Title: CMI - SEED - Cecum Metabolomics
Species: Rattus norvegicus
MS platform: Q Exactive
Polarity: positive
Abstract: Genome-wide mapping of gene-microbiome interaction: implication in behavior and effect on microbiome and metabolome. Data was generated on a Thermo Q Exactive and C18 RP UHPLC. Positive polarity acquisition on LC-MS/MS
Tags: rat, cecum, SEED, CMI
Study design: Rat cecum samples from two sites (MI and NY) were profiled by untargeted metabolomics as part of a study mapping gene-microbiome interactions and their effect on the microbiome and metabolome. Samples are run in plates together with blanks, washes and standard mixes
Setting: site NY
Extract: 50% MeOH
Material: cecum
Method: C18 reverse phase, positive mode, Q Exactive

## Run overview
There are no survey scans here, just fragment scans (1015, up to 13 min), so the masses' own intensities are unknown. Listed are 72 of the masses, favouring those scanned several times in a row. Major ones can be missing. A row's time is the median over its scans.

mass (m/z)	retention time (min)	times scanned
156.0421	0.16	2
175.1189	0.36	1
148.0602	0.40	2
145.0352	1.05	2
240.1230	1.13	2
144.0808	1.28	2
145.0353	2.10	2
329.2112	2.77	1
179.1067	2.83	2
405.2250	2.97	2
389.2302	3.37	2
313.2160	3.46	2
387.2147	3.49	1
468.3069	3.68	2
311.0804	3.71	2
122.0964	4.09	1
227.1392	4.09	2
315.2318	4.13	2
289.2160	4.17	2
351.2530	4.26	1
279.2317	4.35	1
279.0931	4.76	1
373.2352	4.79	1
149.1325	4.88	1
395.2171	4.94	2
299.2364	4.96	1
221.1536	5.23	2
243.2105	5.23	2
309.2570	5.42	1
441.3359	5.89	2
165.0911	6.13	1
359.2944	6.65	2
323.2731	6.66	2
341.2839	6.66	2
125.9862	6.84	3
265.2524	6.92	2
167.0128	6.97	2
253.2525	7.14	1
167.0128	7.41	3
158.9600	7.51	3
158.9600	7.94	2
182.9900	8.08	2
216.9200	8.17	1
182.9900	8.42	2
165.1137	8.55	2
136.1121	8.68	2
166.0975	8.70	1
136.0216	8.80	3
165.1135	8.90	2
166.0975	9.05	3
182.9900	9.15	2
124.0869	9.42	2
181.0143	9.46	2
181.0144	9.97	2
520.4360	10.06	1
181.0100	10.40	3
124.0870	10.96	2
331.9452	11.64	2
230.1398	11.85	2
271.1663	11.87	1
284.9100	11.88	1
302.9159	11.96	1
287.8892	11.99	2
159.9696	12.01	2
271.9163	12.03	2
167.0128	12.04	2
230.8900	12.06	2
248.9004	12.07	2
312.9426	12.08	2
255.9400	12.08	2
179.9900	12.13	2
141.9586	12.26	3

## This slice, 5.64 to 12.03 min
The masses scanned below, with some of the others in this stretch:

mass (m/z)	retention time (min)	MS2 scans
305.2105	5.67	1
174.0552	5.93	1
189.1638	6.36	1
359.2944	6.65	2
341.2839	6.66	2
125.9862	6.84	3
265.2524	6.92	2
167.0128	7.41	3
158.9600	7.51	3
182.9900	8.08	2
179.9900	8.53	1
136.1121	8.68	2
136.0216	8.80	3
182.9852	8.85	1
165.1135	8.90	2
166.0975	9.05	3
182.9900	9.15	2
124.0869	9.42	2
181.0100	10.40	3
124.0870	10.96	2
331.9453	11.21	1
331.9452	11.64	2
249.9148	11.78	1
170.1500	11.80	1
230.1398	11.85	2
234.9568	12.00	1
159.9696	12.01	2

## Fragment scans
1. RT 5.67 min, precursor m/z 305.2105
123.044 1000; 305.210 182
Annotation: Best ion formula, uncertain: C19H29O3+. This ion alone may not settle the call. (p = 0.80).
Peak formulas, by exact mass: m/z 305.210 C19H29O3+ precursor | m/z 123.044 C7H7O2+ (loss of C12H22O)

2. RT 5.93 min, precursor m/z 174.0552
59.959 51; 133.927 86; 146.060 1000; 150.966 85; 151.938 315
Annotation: Likely formula C10H7NO2 ([M+H]+, ion C10H8NO2+). (p = 0.80).
Peak formulas, by exact mass: m/z 146.060 C9H8NO+ (loss of CO)
Candidates for C10H7NO2 [M+H]+, with the chance of each: 2-quinolinecarboxylic acid, O=C(O)c1ccc2ccccc2n1 (0.10) | something else (0.90)

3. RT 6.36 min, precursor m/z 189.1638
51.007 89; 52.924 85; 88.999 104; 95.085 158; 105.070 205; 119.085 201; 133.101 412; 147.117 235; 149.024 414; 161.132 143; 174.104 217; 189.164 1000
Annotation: The ion is C14H21+. (p = 1.00).
Peak formulas, by exact mass: m/z 189.164 C14H21+ precursor | m/z 161.132 C12H17+ (loss of C2H4) | m/z 147.117 C11H15+ (loss of C3H6) | m/z 133.101 C10H13+ (loss of C4H8) | m/z 119.085 C9H11+ (loss of C5H10) | m/z 105.070 C8H9+ (loss of C6H12) | m/z 95.085 C7H11+ (loss of C7H10)
Candidates for C14H22O [M+H-H2O]+, with the chance of each: C=C(C)C1CCC2(C)CCC(O)C=C2C1 (0.06) | CC1=CC2(C=CC(C)O2)C(C(C)C)CC1 (0.03) | 7,7-dimethyl-6-methylidenetricyclo[6.2.1.01,5]undecan-3-ol, C=C1C2CC(O)CC23CCC(C3)C1(C)C (0.03) | something else (0.88)

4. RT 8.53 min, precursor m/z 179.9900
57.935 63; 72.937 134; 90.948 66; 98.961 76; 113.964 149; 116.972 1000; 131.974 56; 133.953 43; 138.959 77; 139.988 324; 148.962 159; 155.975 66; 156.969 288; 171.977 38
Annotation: Likely inorganic or metal-containing ion. (p = 0.80)

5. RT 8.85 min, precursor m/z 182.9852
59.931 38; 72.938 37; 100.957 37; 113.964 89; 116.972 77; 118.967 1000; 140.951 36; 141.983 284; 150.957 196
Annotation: Likely inorganic or metal-containing ion. (p = 0.80)

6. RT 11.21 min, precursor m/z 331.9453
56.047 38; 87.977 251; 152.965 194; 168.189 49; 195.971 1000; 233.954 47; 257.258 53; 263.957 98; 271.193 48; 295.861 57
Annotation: Likely inorganic or metal-containing ion. (p = 0.80)

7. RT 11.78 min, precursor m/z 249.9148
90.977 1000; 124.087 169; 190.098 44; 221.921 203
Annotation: Likely inorganic or metal-containing ion. (p = 0.80)

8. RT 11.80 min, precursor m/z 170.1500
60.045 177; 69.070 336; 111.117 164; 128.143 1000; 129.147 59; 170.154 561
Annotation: No annotation.

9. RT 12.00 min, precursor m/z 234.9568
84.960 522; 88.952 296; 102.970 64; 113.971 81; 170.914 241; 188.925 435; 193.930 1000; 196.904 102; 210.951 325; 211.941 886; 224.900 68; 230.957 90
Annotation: Likely inorganic or metal-containing ion. (p = 0.80)

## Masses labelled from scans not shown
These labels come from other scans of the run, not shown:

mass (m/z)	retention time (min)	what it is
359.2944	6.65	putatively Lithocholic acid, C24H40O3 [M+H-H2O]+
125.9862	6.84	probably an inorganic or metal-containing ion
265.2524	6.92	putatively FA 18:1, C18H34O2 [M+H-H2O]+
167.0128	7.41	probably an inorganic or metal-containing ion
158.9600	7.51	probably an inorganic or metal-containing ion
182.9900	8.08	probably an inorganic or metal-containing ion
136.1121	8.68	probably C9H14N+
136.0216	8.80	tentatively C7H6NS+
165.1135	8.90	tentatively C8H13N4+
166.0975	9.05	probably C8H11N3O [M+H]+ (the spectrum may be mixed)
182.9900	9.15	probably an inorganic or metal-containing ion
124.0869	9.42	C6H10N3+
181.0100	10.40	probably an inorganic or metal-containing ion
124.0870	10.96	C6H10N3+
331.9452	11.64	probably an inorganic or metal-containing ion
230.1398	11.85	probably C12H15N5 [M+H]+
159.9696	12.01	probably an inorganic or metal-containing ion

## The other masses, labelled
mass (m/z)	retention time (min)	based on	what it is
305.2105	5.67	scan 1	tentatively C19H29O3+
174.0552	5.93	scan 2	probably C10H7NO2 [M+H]+
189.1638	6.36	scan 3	C14H21+
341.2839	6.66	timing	probably [M+H-2H2O]+ of the molecule that gives 359.2944 (putatively Lithocholic acid)
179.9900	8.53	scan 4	probably an inorganic or metal-containing ion
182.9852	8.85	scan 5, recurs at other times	probably an inorganic or metal-containing ion (perhaps background, or a peak's tail)
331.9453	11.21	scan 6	probably an inorganic or metal-containing ion
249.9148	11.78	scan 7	probably an inorganic or metal-containing ion
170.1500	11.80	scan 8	unknown
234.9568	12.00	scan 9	probably an inorganic or metal-containing ion

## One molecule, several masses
- At 6.65 min, 2 masses probably come from one molecule, putatively Lithocholic acid (C24H40O3): 359.2944 [M+H-H2O]+ and 341.2839 [M+H-2H2O]+.